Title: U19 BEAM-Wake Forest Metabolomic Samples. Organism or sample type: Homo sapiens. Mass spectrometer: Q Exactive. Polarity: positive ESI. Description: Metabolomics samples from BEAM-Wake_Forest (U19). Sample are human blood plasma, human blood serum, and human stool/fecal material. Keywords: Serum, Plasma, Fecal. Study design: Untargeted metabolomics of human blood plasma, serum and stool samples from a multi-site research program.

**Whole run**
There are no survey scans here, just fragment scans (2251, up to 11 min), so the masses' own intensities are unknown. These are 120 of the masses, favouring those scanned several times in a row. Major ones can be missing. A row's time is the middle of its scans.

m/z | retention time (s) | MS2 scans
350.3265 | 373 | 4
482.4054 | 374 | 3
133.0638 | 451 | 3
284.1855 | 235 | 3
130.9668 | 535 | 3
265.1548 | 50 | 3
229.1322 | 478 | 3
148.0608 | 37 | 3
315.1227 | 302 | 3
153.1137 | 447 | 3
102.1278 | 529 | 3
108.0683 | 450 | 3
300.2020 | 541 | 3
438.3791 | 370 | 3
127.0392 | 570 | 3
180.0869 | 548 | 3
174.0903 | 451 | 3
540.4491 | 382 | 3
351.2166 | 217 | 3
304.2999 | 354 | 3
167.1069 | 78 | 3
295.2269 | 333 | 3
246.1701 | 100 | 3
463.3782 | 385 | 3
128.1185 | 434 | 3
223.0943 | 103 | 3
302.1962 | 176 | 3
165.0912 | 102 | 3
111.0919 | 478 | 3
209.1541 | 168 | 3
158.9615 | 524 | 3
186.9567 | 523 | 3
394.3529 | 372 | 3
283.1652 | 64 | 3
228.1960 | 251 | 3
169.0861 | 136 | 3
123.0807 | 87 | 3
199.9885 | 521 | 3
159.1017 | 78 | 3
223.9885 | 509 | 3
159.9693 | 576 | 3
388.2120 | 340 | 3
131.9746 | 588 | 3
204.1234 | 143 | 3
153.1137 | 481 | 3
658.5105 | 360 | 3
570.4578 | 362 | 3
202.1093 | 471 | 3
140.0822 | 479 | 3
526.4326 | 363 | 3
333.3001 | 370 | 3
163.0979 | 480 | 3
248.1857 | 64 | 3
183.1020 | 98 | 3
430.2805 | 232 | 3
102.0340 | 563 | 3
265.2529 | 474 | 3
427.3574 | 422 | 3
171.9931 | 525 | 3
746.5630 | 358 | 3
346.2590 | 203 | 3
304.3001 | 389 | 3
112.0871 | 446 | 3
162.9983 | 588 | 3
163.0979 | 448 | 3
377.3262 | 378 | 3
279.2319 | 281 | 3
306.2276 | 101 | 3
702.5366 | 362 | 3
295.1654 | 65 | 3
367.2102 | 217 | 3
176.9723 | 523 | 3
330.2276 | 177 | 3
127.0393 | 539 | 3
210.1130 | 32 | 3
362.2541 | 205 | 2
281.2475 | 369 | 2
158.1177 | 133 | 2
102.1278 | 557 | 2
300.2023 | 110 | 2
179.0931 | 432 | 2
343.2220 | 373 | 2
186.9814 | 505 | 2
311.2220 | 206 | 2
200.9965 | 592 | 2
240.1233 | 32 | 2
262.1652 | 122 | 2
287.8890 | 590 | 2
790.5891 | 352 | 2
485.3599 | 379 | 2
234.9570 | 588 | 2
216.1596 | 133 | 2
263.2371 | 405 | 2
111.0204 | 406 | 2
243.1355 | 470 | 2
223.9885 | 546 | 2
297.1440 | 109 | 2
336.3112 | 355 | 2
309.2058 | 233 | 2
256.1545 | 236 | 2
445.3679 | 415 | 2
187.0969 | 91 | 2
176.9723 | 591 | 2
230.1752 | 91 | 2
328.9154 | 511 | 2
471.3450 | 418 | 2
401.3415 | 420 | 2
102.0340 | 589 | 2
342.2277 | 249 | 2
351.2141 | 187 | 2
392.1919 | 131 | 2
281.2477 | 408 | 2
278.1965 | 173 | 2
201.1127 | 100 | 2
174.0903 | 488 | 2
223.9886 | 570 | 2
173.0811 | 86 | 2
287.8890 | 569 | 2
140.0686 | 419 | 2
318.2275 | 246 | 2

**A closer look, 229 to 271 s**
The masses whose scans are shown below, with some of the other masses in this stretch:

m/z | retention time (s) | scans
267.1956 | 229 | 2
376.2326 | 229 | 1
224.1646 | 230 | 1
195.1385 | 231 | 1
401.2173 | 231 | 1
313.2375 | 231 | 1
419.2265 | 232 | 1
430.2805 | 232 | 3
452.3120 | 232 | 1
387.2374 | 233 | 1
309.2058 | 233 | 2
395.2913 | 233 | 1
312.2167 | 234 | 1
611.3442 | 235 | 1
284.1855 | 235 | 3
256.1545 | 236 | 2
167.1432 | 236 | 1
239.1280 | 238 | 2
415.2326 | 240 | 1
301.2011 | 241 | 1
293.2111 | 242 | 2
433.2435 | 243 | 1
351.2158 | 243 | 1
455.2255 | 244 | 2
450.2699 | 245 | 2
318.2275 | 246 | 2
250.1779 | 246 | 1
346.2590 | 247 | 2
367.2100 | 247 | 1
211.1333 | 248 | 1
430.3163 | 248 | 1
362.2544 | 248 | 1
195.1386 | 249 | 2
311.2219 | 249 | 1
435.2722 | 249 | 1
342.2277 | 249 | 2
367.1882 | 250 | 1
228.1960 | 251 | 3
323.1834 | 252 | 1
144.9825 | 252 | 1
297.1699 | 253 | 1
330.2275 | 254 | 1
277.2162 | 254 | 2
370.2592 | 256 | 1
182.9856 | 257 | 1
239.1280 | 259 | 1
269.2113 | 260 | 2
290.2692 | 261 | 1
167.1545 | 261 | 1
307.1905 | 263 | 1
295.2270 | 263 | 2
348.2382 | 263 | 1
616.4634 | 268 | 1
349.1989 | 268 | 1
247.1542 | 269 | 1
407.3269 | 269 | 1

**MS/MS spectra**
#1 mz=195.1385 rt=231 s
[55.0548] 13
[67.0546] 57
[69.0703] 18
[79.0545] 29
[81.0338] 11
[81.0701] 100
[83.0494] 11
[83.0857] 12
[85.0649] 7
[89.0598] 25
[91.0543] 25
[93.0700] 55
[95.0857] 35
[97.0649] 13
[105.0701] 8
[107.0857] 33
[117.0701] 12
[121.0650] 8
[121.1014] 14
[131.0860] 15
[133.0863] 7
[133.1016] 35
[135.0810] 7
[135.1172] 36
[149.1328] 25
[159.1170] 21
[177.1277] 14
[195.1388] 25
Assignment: Ion formula C12H19O2+; adduct and structure open.
Peak assignments: m/z 55.0548 C4H7+; m/z 67.0546 C5H7+; m/z 69.0703 C5H9+; m/z 79.0545 C6H7+; m/z 81.0338 C5H5O+; m/z 81.0701 C6H9+; m/z 83.0494 C5H7O+; m/z 83.0857 C6H11+; m/z 85.0649 C5H9O+; m/z 91.0543 C7H7+; m/z 93.0700 C7H9+; m/z 95.0857 C7H11+; m/z 97.0649 C6H9O+; m/z 105.0701 C8H9+; m/z 107.0857 C8H11+; m/z 117.0701 C9H9+; m/z 121.0650 C8H9O+; m/z 121.1014 C9H13+; m/z 131.0860 C10H11+; m/z 133.1016 C10H13+; m/z 135.0810 C9H11O+; m/z 135.1172 C10H15+; m/z 149.1328 C11H17+; m/z 159.1170 C12H15+; m/z 177.1277 C12H17O+; m/z 195.1388 precursor

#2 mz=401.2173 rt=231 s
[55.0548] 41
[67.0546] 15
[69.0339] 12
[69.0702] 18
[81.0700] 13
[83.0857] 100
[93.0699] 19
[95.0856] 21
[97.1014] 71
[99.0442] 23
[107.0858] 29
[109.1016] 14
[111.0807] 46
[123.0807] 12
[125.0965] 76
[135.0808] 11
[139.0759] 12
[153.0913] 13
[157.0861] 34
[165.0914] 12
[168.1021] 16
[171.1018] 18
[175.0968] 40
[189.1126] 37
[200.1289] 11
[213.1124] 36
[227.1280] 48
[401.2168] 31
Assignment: Best ion formula, uncertain: C20H33O8+.
Peak assignments: m/z 55.0548 C4H7+; m/z 67.0546 C5H7+; m/z 69.0339 C4H5O+; m/z 69.0702 C5H9+; m/z 81.0700 C6H9+; m/z 83.0857 C6H11+; m/z 93.0699 C7H9+; m/z 95.0856 C7H11+; m/z 97.1014 C7H13+; m/z 99.0442 C5H7O2+; m/z 107.0858 C8H11+; m/z 109.1016 C8H13+; m/z 111.0807 C7H11O+; m/z 123.0807 C8H11O+; m/z 125.0965 C8H13O+; m/z 135.0808 C9H11O+; m/z 139.0759 C8H11O2+; m/z 153.0913 C9H13O2+; m/z 157.0861 C8H13O3+; m/z 165.0914 C10H13O2+; m/z 171.1018 C9H15O3+; m/z 175.0968 C8H15O4+; m/z 189.1126 C9H17O4+; m/z 213.1124 C11H17O4+; m/z 227.1280 C12H19O4+; m/z 401.2168 precursor

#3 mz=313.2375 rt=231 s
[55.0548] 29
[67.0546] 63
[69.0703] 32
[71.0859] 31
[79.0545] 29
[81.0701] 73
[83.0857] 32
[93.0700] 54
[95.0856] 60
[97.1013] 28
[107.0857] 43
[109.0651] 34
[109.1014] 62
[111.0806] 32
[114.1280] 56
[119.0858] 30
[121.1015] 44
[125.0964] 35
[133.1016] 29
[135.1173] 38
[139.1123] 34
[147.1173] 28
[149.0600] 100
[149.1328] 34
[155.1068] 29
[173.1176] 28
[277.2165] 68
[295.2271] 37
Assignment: Ion formula C18H33O4+; adduct and structure open.
Peak assignments: m/z 55.0548 C4H7+; m/z 67.0546 C5H7+; m/z 69.0703 C5H9+; m/z 71.0859 C5H11+; m/z 79.0545 C6H7+; m/z 81.0701 C6H9+; m/z 83.0857 C6H11+; m/z 93.0700 C7H9+; m/z 95.0856 C7H11+; m/z 97.1013 C7H13+; m/z 107.0857 C8H11+; m/z 109.0651 C7H9O+; m/z 109.1014 C8H13+; m/z 111.0806 C7H11O+; m/z 119.0858 C9H11+; m/z 121.1015 C9H13+; m/z 125.0964 C8H13O+; m/z 133.1016 C10H13+; m/z 135.1173 C10H15+; m/z 139.1123 C9H15O+; m/z 147.1173 C11H15+; m/z 149.0600 C9H9O2+; m/z 149.1328 C11H17+; m/z 155.1068 C9H15O2+; m/z 173.1176 C9H17O3+; m/z 277.2165 C18H29O2+; m/z 295.2271 C18H31O3+

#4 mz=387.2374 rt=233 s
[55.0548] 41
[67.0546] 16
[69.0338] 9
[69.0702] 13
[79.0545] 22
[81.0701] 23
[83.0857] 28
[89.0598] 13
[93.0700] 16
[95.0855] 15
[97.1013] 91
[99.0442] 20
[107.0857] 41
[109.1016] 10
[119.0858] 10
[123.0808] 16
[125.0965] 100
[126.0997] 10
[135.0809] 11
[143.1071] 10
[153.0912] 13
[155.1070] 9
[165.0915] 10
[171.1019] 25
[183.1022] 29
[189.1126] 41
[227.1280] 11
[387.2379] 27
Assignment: Ion formula C20H35O7+; adduct and structure open.
Peak assignments: m/z 55.0548 C4H7+; m/z 67.0546 C5H7+; m/z 69.0338 C4H5O+; m/z 69.0702 C5H9+; m/z 79.0545 C6H7+; m/z 81.0701 C6H9+; m/z 83.0857 C6H11+; m/z 89.0598 C4H9O2+; m/z 93.0700 C7H9+; m/z 95.0855 C7H11+; m/z 97.1013 C7H13+; m/z 99.0442 C5H7O2+; m/z 107.0857 C8H11+; m/z 109.1016 C8H13+; m/z 119.0858 C9H11+; m/z 123.0808 C8H11O+; m/z 125.0965 C8H13O+; m/z 135.0809 C9H11O+; m/z 143.1071 C8H15O2+; m/z 153.0912 C9H13O2+; m/z 155.1070 C9H15O2+; m/z 165.0915 C10H13O2+; m/z 171.1019 C9H15O3+; m/z 183.1022 C10H15O3+; m/z 189.1126 C9H17O4+; m/z 227.1280 C12H19O4+; m/z 387.2379 precursor

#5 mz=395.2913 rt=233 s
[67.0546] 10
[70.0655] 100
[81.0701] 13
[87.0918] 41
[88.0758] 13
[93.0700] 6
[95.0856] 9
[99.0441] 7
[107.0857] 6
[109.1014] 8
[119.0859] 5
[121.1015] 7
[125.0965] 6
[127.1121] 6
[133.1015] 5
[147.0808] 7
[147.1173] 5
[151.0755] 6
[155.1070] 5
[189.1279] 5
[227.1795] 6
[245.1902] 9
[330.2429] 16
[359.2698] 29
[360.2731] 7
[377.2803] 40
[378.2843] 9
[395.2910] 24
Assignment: Ion C22H39N2O4+, likely [M+H]+ of C22H38N2O4; structure open.
Peak assignments: m/z 67.0546 C5H7+; m/z 70.0655 C4H8N+; m/z 81.0701 C6H9+; m/z 87.0918 C4H11N2+; m/z 88.0758 C4H10NO+; m/z 93.0700 C7H9+; m/z 95.0856 C7H11+; m/z 99.0441 C5H7O2+; m/z 107.0857 C8H11+; m/z 109.1014 C8H13+; m/z 119.0859 C9H11+; m/z 121.1015 C9H13+; m/z 125.0965 C8H13O+; m/z 127.1121 C8H15O+; m/z 133.1015 C10H13+; m/z 147.0808 C10H11O+; m/z 147.1173 C11H15+; m/z 151.0755 C9H11O2+; m/z 155.1070 C9H15O2+; m/z 189.1279 C13H17O+; m/z 245.1902 C17H25O+; m/z 330.2429 C21H32NO2+; m/z 359.2698 C22H35N2O2+; m/z 377.2803 C22H37N2O3+; m/z 395.2910 precursor

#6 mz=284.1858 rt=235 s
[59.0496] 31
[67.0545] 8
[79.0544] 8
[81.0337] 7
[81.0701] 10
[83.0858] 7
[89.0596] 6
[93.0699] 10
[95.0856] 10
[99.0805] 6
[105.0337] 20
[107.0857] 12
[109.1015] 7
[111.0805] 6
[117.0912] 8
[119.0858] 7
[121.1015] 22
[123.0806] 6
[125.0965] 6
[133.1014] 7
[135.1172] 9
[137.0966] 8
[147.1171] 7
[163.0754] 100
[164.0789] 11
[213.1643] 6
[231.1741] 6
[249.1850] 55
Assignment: Ion C15H26NO4+, likely [M+NH4]+ of C15H22O4; structure open. Some main peaks are unassigned, so the spectrum may be mixed.

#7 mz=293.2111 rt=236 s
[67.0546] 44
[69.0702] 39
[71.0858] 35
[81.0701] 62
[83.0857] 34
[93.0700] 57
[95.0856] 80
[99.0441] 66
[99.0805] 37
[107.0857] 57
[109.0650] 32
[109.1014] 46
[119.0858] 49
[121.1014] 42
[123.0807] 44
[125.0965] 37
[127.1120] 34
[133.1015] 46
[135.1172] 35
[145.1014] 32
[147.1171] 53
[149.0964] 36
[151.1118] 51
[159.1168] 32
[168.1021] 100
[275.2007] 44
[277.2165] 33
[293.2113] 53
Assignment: Ion formula C18H29O3+; adduct and structure open.
Peak assignments: m/z 67.0546 C5H7+; m/z 69.0702 C5H9+; m/z 71.0858 C5H11+; m/z 81.0701 C6H9+; m/z 83.0857 C6H11+; m/z 93.0700 C7H9+; m/z 95.0856 C7H11+; m/z 99.0441 C5H7O2+; m/z 99.0805 C6H11O+; m/z 107.0857 C8H11+; m/z 109.0650 C7H9O+; m/z 109.1014 C8H13+; m/z 119.0858 C9H11+; m/z 121.1014 C9H13+; m/z 123.0807 C8H11O+; m/z 125.0965 C8H13O+; m/z 127.1120 C8H15O+; m/z 133.1015 C10H13+; m/z 135.1172 C10H15+; m/z 145.1014 C11H13+; m/z 147.1171 C11H15+; m/z 149.0964 C10H13O+; m/z 151.1118 C10H15O+; m/z 159.1168 C12H15+; m/z 275.2007 C18H27O2+; m/z 293.2113 precursor

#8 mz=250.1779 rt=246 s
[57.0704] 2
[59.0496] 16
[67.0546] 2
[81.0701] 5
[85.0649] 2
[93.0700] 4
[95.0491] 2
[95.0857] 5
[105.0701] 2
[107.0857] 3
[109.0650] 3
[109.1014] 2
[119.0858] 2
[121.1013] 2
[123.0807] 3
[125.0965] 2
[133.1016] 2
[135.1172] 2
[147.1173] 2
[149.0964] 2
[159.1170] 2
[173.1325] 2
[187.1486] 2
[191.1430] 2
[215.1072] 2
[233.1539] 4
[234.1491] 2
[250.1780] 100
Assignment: Tentatively 13-aminotridec-8-enoic acid, NCCCCC=CCCCCCCC(=O)O or a related isomer (C13H25NO2, [M+Na]+). This ion alone may not settle the call.
Peak assignments: m/z 57.0704 C4H9+; m/z 59.0496 C3H7O+; m/z 67.0546 C5H7+; m/z 81.0701 C6H9+; m/z 85.0649 C5H9O+; m/z 93.0700 C7H9+; m/z 95.0491 C6H7O+; m/z 95.0857 C7H11+; m/z 105.0701 C8H9+; m/z 107.0857 C8H11+; m/z 109.0650 C7H9O+; m/z 109.1014 C8H13+; m/z 119.0858 C9H11+; m/z 121.1013 C9H13+; m/z 123.0807 C8H11O+; m/z 125.0965 C8H13O+; m/z 133.1016 C10H13+; m/z 135.1172 C10H15+; m/z 147.1173 C11H15+; m/z 149.0964 C10H13O+; m/z 159.1170 C12H15+; m/z 173.1325 C13H17+; m/z 191.1430 C13H19O+; m/z 250.1780 precursor

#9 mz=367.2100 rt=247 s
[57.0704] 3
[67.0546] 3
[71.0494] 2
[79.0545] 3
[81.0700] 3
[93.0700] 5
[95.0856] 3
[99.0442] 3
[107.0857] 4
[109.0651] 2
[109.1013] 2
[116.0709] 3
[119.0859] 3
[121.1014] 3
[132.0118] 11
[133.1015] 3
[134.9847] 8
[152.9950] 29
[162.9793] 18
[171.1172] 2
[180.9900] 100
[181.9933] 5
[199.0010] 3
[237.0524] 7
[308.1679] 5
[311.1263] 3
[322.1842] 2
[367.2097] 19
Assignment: Best ion formula, uncertain: C18H32NaO6+. This scan alone may not settle the call.

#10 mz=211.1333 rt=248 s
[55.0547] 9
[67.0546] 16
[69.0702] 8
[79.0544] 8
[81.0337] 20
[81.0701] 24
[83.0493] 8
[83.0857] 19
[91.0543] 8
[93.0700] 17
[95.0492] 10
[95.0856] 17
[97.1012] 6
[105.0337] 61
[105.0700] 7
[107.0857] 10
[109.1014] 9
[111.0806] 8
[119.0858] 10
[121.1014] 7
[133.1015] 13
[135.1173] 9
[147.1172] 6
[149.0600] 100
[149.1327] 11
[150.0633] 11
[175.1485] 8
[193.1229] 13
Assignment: Ion formula C12H19O3+; adduct and structure open.
Peak assignments: m/z 55.0547 C4H7+; m/z 67.0546 C5H7+; m/z 69.0702 C5H9+; m/z 79.0544 C6H7+; m/z 81.0337 C5H5O+; m/z 81.0701 C6H9+; m/z 83.0493 C5H7O+; m/z 83.0857 C6H11+; m/z 91.0543 C7H7+; m/z 93.0700 C7H9+; m/z 95.0492 C6H7O+; m/z 95.0856 C7H11+; m/z 97.1012 C7H13+; m/z 105.0337 C7H5O+; m/z 105.0700 C8H9+; m/z 107.0857 C8H11+; m/z 109.1014 C8H13+; m/z 111.0806 C7H11O+; m/z 119.0858 C9H11+; m/z 121.1014 C9H13+; m/z 133.1015 C10H13+; m/z 135.1173 C10H15+; m/z 147.1172 C11H15+; m/z 149.0600 C9H9O2+; m/z 149.1327 C11H17+; m/z 193.1229 C12H17O2+

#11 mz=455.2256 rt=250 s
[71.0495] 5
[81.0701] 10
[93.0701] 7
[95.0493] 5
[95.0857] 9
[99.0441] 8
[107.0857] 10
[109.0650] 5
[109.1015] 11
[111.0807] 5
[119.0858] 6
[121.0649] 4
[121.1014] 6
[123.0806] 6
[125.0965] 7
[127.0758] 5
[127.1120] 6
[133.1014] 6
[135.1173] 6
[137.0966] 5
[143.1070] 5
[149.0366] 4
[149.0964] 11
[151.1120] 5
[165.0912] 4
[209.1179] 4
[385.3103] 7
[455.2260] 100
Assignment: Best ion formula, uncertain: C21H36NaO9+.
Peak assignments: m/z 71.0495 C4H7O+; m/z 81.0701 C6H9+; m/z 93.0701 C7H9+; m/z 95.0493 C6H7O+; m/z 95.0857 C7H11+; m/z 99.0441 C5H7O2+; m/z 107.0857 C8H11+; m/z 109.0650 C7H9O+; m/z 109.1015 C8H13+; m/z 111.0807 C7H11O+; m/z 119.0858 C9H11+; m/z 121.0649 C8H9O+; m/z 121.1014 C9H13+; m/z 123.0806 C8H11O+; m/z 125.0965 C8H13O+; m/z 127.0758 C7H11O2+; m/z 127.1120 C8H15O+; m/z 133.1014 C10H13+; m/z 135.1173 C10H15+; m/z 137.0966 C9H13O+; m/z 143.1070 C8H15O2+; m/z 149.0964 C10H13O+; m/z 151.1120 C10H15O+; m/z 165.0912 C10H13O2+; m/z 209.1179 C12H17O3+; m/z 455.2260 precursor

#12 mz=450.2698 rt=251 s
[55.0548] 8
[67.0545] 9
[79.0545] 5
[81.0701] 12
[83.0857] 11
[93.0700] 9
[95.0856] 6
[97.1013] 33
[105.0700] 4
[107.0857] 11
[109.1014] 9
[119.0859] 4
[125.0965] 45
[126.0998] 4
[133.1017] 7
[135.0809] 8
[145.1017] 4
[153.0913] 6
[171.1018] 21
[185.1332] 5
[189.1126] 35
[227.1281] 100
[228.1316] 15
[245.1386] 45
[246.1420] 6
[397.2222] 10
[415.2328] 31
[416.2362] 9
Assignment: Best ion formula, uncertain: C21H40NO9+.
Peak assignments: m/z 55.0548 C4H7+; m/z 67.0545 C5H7+; m/z 79.0545 C6H7+; m/z 81.0701 C6H9+; m/z 83.0857 C6H11+; m/z 93.0700 C7H9+; m/z 95.0856 C7H11+; m/z 97.1013 C7H13+; m/z 105.0700 C8H9+; m/z 107.0857 C8H11+; m/z 109.1014 C8H13+; m/z 119.0859 C9H11+; m/z 125.0965 C8H13O+; m/z 133.1017 C10H13+; m/z 135.0809 C9H11O+; m/z 145.1017 C11H13+; m/z 153.0913 C9H13O2+; m/z 171.1018 C9H15O3+; m/z 185.1332 C14H17+; m/z 189.1126 C9H17O4+; m/z 227.1281 C12H19O4+; m/z 245.1386 C12H21O5+; m/z 397.2222 C21H33O7+; m/z 415.2328 C21H35O8+

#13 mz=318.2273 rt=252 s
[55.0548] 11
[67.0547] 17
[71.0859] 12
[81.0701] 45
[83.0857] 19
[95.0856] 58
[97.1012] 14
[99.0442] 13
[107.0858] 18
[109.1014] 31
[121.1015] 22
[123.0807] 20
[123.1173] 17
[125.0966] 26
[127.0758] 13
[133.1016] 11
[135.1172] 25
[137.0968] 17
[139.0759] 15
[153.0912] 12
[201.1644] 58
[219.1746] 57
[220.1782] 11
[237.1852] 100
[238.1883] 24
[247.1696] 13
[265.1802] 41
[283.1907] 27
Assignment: Ion C16H32NO5+, likely [M+NH4]+ of C16H28O5; structure open.
Peak assignments: m/z 55.0548 C4H7+; m/z 67.0547 C5H7+; m/z 71.0859 C5H11+; m/z 81.0701 C6H9+; m/z 83.0857 C6H11+; m/z 95.0856 C7H11+; m/z 97.1012 C7H13+; m/z 99.0442 C5H7O2+; m/z 107.0858 C8H11+; m/z 109.1014 C8H13+; m/z 121.1015 C9H13+; m/z 123.0807 C8H11O+; m/z 123.1173 C9H15+; m/z 125.0966 C8H13O+; m/z 127.0758 C7H11O2+; m/z 133.1016 C10H13+; m/z 135.1172 C10H15+; m/z 137.0968 C9H13O+; m/z 139.0759 C8H11O2+; m/z 153.0912 C9H13O2+; m/z 201.1644 C15H21+; m/z 219.1746 C15H23O+; m/z 237.1852 C15H25O2+; m/z 247.1696 C16H23O2+; m/z 265.1802 C16H25O3+; m/z 283.1907 C16H27O4+

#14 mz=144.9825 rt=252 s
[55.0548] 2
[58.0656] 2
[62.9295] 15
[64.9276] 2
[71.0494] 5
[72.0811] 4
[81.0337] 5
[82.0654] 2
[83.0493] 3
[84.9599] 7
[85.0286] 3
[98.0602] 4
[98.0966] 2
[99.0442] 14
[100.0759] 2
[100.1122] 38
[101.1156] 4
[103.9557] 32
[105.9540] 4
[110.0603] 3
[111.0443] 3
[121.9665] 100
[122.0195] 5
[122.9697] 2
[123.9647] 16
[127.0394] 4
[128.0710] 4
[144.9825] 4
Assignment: Reads as inorganic or metal-containing ion. This scan alone may not settle the call.

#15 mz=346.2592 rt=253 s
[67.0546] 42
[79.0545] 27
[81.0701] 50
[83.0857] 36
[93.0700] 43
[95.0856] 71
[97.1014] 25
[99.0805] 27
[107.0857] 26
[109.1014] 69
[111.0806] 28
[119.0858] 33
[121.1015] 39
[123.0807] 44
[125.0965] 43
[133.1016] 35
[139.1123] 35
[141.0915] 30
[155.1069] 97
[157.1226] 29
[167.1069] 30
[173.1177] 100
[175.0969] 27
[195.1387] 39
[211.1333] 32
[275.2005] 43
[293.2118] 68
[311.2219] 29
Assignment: Ion C18H36NO5+, likely [M+NH4]+ of C18H32O5; structure open. Class: Fatty Acyls.
Peak assignments: m/z 67.0546 C5H7+; m/z 79.0545 C6H7+; m/z 81.0701 C6H9+; m/z 83.0857 C6H11+; m/z 93.0700 C7H9+; m/z 95.0856 C7H11+; m/z 97.1014 C7H13+; m/z 99.0805 C6H11O+; m/z 107.0857 C8H11+; m/z 109.1014 C8H13+; m/z 111.0806 C7H11O+; m/z 119.0858 C9H11+; m/z 121.1015 C9H13+; m/z 123.0807 C8H11O+; m/z 125.0965 C8H13O+; m/z 133.1016 C10H13+; m/z 139.1123 C9H15O+; m/z 141.0915 C8H13O2+; m/z 155.1069 C9H15O2+; m/z 157.1226 C9H17O2+; m/z 167.1069 C10H15O2+; m/z 173.1177 C9H17O3+; m/z 175.0969 C8H15O4+; m/z 275.2005 C18H27O2+; m/z 293.2118 C18H29O3+; m/z 311.2219 C18H31O4+

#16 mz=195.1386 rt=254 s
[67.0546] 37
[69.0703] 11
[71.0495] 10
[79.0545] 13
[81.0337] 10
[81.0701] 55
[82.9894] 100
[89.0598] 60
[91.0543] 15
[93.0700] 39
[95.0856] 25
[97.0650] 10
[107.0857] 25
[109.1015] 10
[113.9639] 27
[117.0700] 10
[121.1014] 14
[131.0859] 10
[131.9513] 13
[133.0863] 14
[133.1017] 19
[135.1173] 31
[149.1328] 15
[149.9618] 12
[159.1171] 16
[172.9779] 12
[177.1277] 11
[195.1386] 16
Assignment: Ion formula C12H19O2+; adduct and structure open.
Peak assignments: m/z 67.0546 C5H7+; m/z 69.0703 C5H9+; m/z 71.0495 C4H7O+; m/z 79.0545 C6H7+; m/z 81.0337 C5H5O+; m/z 81.0701 C6H9+; m/z 91.0543 C7H7+; m/z 93.0700 C7H9+; m/z 95.0856 C7H11+; m/z 97.0650 C6H9O+; m/z 107.0857 C8H11+; m/z 109.1015 C8H13+; m/z 117.0700 C9H9+; m/z 121.1014 C9H13+; m/z 131.0859 C10H11+; m/z 133.1017 C10H13+; m/z 135.1173 C10H15+; m/z 149.1328 C11H17+; m/z 159.1171 C12H15+; m/z 177.1277 C12H17O+; m/z 195.1386 precursor

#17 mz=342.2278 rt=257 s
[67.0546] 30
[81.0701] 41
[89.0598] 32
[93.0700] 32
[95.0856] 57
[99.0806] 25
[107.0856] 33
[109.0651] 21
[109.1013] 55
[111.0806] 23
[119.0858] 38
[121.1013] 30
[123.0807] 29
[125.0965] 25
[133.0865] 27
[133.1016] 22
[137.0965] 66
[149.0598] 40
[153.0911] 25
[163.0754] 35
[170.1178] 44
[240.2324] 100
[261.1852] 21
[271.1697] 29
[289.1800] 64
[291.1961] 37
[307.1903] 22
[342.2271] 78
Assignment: Ion formula C18H32NO5+; adduct and structure open.
Peak assignments: m/z 67.0546 C5H7+; m/z 81.0701 C6H9+; m/z 93.0700 C7H9+; m/z 95.0856 C7H11+; m/z 99.0806 C6H11O+; m/z 107.0856 C8H11+; m/z 109.0651 C7H9O+; m/z 109.1013 C8H13+; m/z 111.0806 C7H11O+; m/z 119.0858 C9H11+; m/z 121.1013 C9H13+; m/z 123.0807 C8H11O+; m/z 125.0965 C8H13O+; m/z 133.1016 C10H13+; m/z 137.0965 C9H13O+; m/z 149.0598 C9H9O2+; m/z 153.0911 C9H13O2+; m/z 163.0754 C10H11O2+; m/z 170.1178 C9H16NO2+; m/z 240.2324 C15H30NO+; m/z 261.1852 C17H25O2+; m/z 271.1697 C18H23O2+; m/z 289.1800 C18H25O3+; m/z 307.1903 C18H27O4+; m/z 342.2271 precursor

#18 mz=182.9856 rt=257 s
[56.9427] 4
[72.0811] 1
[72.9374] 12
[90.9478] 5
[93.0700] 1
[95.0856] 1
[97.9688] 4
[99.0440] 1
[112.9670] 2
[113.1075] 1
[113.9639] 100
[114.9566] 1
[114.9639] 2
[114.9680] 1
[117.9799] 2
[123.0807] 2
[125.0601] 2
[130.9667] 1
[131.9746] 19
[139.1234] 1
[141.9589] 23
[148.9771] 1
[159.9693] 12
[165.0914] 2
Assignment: Reads as inorganic or metal-containing ion.

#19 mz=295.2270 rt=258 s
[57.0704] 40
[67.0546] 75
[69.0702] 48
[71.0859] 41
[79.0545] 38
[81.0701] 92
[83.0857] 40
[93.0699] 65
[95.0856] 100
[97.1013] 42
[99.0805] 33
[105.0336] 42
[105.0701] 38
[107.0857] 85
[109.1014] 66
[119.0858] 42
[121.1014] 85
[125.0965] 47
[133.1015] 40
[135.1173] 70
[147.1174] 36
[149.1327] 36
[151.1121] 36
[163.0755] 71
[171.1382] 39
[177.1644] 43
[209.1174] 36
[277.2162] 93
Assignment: Ion formula C18H31O3+; adduct and structure open.
Peak assignments: m/z 57.0704 C4H9+; m/z 67.0546 C5H7+; m/z 69.0702 C5H9+; m/z 71.0859 C5H11+; m/z 79.0545 C6H7+; m/z 81.0701 C6H9+; m/z 83.0857 C6H11+; m/z 93.0699 C7H9+; m/z 95.0856 C7H11+; m/z 97.1013 C7H13+; m/z 99.0805 C6H11O+; m/z 105.0336 C7H5O+; m/z 105.0701 C8H9+; m/z 107.0857 C8H11+; m/z 109.1014 C8H13+; m/z 119.0858 C9H11+; m/z 121.1014 C9H13+; m/z 125.0965 C8H13O+; m/z 133.1015 C10H13+; m/z 135.1173 C10H15+; m/z 147.1174 C11H15+; m/z 149.1327 C11H17+; m/z 151.1121 C10H15O+; m/z 171.1382 C10H19O2+; m/z 177.1644 C13H21+; m/z 209.1174 C12H17O3+; m/z 277.2162 C18H29O2+

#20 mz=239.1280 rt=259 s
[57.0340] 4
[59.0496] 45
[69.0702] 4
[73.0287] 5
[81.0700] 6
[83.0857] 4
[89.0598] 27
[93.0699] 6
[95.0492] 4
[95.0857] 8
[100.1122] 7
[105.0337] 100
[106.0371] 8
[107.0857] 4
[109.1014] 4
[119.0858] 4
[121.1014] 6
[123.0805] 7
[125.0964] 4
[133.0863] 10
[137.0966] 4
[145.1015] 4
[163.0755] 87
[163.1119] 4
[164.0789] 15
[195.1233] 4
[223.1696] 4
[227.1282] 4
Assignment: Ion C13H19O4+, likely [M+H]+ of C13H18O4; structure open. Class: Benzene and substituted derivatives.
Peak assignments: m/z 59.0496 C3H7O+; m/z 69.0702 C5H9+; m/z 73.0287 C3H5O2+; m/z 81.0700 C6H9+; m/z 89.0598 C4H9O2+; m/z 93.0699 C7H9+; m/z 95.0492 C6H7O+; m/z 95.0857 C7H11+; m/z 105.0337 C7H5O+; m/z 119.0858 C9H11+; m/z 121.1014 C9H13+; m/z 123.0805 C8H11O+; m/z 133.0863 C6H13O3+; m/z 163.0755 C10H11O2+; m/z 163.1119 C11H15O+
Chance of each structure for C13H18O4 [M+H]+: 1-(2-hydroxypropoxy)propan-2-yl benzoate, CC(O)COCC(C)OC(=O)c1ccccc1: 0.10; none of these: 0.90

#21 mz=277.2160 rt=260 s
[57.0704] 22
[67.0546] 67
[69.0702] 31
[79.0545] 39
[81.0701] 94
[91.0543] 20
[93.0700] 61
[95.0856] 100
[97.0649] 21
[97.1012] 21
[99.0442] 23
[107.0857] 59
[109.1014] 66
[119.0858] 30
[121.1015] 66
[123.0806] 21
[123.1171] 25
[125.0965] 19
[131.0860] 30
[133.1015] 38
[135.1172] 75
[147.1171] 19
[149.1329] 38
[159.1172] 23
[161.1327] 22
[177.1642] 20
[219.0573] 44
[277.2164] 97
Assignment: Ion formula C18H29O2+; adduct and structure open.
Peak assignments: m/z 57.0704 C4H9+; m/z 67.0546 C5H7+; m/z 69.0702 C5H9+; m/z 79.0545 C6H7+; m/z 81.0701 C6H9+; m/z 91.0543 C7H7+; m/z 93.0700 C7H9+; m/z 95.0856 C7H11+; m/z 97.0649 C6H9O+; m/z 97.1012 C7H13+; m/z 99.0442 C5H7O2+; m/z 107.0857 C8H11+; m/z 109.1014 C8H13+; m/z 119.0858 C9H11+; m/z 121.1015 C9H13+; m/z 123.0806 C8H11O+; m/z 123.1171 C9H15+; m/z 125.0965 C8H13O+; m/z 131.0860 C10H11+; m/z 133.1015 C10H13+; m/z 135.1172 C10H15+; m/z 147.1171 C11H15+; m/z 149.1329 C11H17+; m/z 159.1172 C12H15+; m/z 161.1327 C12H17+; m/z 177.1642 C13H21+; m/z 277.2164 precursor

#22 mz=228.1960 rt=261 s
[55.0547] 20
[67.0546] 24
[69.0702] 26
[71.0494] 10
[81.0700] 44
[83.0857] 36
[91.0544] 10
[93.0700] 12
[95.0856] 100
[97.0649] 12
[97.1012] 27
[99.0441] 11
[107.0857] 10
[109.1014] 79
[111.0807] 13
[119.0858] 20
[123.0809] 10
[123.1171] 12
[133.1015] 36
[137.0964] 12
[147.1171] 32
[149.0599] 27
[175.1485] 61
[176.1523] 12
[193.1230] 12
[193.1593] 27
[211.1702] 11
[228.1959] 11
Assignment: This mass peaks at the same time as that of scan 8, and together they fit one molecule, C13H25NO2, as [M+Na]+ there and [M+H]+ here. The ion is then C13H26NO2+.
Peak assignments: m/z 55.0547 C4H7+; m/z 67.0546 C5H7+; m/z 69.0702 C5H9+; m/z 71.0494 C4H7O+; m/z 81.0700 C6H9+; m/z 83.0857 C6H11+; m/z 91.0544 C7H7+; m/z 93.0700 C7H9+; m/z 95.0856 C7H11+; m/z 97.0649 C6H9O+; m/z 97.1012 C7H13+; m/z 99.0441 C5H7O2+; m/z 107.0857 C8H11+; m/z 109.1014 C8H13+; m/z 111.0807 C7H11O+; m/z 119.0858 C9H11+; m/z 123.0809 C8H11O+; m/z 123.1171 C9H15+; m/z 133.1015 C10H13+; m/z 147.1171 C11H15+; m/z 175.1485 C13H19+; m/z 193.1593 C13H21O+; m/z 211.1702 C13H23O2+; m/z 228.1959 precursor

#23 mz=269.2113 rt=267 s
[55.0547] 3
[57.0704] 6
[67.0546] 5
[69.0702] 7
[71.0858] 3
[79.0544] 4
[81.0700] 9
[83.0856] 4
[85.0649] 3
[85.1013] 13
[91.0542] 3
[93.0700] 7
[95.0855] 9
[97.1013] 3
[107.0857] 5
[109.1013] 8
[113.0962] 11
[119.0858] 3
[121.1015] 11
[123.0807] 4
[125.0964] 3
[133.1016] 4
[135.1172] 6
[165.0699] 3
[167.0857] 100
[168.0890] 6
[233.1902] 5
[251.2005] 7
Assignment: Ion formula C16H29O3+; adduct and structure open.

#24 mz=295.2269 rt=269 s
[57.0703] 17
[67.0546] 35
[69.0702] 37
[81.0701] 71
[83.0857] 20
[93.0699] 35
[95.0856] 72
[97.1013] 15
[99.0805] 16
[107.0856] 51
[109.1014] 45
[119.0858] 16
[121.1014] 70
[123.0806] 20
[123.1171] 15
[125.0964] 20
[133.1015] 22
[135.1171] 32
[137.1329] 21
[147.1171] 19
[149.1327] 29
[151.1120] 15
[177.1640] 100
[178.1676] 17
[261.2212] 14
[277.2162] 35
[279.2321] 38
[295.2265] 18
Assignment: Ion formula C18H31O3+; adduct and structure open.
Peak assignments: m/z 57.0703 C4H9+; m/z 67.0546 C5H7+; m/z 69.0702 C5H9+; m/z 81.0701 C6H9+; m/z 83.0857 C6H11+; m/z 93.0699 C7H9+; m/z 95.0856 C7H11+; m/z 97.1013 C7H13+; m/z 99.0805 C6H11O+; m/z 107.0856 C8H11+; m/z 109.1014 C8H13+; m/z 119.0858 C9H11+; m/z 121.1014 C9H13+; m/z 123.0806 C8H11O+; m/z 123.1171 C9H15+; m/z 125.0964 C8H13O+; m/z 133.1015 C10H13+; m/z 135.1171 C10H15+; m/z 137.1329 C10H17+; m/z 147.1171 C11H15+; m/z 149.1327 C11H17+; m/z 151.1120 C10H15O+; m/z 177.1640 C13H21+; m/z 277.2162 C18H29O2+; m/z 295.2265 precursor

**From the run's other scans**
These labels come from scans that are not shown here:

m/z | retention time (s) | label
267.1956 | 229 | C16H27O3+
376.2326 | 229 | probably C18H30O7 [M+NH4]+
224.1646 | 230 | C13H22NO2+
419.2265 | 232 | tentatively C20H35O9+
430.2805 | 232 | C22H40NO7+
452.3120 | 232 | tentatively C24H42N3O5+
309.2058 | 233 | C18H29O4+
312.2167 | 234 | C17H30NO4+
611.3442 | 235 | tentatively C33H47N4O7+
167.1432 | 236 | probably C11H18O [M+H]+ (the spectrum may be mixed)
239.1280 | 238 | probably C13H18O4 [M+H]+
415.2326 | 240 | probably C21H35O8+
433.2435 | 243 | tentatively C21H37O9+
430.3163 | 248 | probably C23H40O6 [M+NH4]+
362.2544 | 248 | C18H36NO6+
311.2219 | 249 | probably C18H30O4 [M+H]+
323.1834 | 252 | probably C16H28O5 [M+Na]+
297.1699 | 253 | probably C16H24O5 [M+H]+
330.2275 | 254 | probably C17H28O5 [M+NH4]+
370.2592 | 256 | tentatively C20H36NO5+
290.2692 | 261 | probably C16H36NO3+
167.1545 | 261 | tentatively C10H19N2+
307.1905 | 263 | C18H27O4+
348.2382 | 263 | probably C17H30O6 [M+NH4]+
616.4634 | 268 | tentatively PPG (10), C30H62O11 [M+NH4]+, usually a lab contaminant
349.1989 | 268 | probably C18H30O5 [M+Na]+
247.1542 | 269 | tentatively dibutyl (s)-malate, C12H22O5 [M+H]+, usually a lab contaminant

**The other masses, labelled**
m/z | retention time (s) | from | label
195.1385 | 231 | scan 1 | C12H19O2+
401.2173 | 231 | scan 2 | tentatively C20H33O8+
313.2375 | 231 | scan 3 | C18H33O4+
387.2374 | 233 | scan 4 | C20H35O7+
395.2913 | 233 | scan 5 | probably C22H38N2O4 [M+H]+
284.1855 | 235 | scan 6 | probably C15H22O4 [M+NH4]+ (the spectrum may be mixed)
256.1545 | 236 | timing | probably [M+NH4]+ of the molecule that gives 239.1280 (C13H18O4)
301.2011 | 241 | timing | probably [M+H]+ of the molecule that gives 318.2275 (C16H28O5)
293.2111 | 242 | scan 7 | C18H29O3+
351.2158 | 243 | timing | probably [M+Na]+ of the molecule that gives 346.2590 (C18H32O5)
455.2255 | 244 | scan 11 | tentatively C21H36NaO9+
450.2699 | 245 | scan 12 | tentatively C21H40NO9+
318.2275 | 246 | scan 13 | probably C16H28O5 [M+NH4]+
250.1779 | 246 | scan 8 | tentatively 13-aminotridec-8-enoic acid or an isomer, C13H25NO2 [M+Na]+
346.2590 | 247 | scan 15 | probably C18H32O5 [M+NH4]+
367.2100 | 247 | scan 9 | tentatively C18H32NaO6+
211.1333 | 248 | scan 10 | C12H19O3+
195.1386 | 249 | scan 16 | C12H19O2+
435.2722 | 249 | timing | probably [M+Na]+ of the molecule that gives 430.3163 (C23H40O6)
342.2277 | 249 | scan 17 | C18H32NO5+
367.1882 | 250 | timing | probably [M+K]+ of the molecule that gives 346.2590 (C18H32O5)
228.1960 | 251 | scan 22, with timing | probably [M+H]+ of the molecule that gives 250.1779 (tentatively 13-aminotridec-8-enoic acid or an isomer)
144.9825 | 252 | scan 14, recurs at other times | probably an inorganic or metal-containing ion (perhaps background, or a peak's tail)
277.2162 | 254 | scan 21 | C18H29O2+
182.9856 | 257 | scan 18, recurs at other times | probably an inorganic or metal-containing ion (perhaps background, or a peak's tail)
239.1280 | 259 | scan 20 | probably C13H18O4 [M+H]+
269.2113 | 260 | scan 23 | probably C16H29O3+
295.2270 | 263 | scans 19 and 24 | C18H31O3+
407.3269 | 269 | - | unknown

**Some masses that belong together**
- At 238 s, 2 masses probably come from one molecule, C13H18O4: 239.1280 [M+H]+ and 256.1545 [M+NH4]+.
- At 246 s, 2 masses probably come from one molecule, C16H28O5: 318.2275 [M+NH4]+ and 301.2011 [M+H]+.
- At 246 s, 2 masses probably come from one molecule, tentatively 13-aminotridec-8-enoic acid or an isomer (C13H25NO2): 250.1779 [M+Na]+ and 228.1960 [M+H]+.
- At 247 s, 3 masses probably come from one molecule, C18H32O5: 346.2590 [M+NH4]+, 351.2158 [M+Na]+ and 367.1882 [M+K]+.
- At 248 s, 2 masses probably come from one molecule, C23H40O6: 430.3163 [M+NH4]+ and 435.2722 [M+Na]+.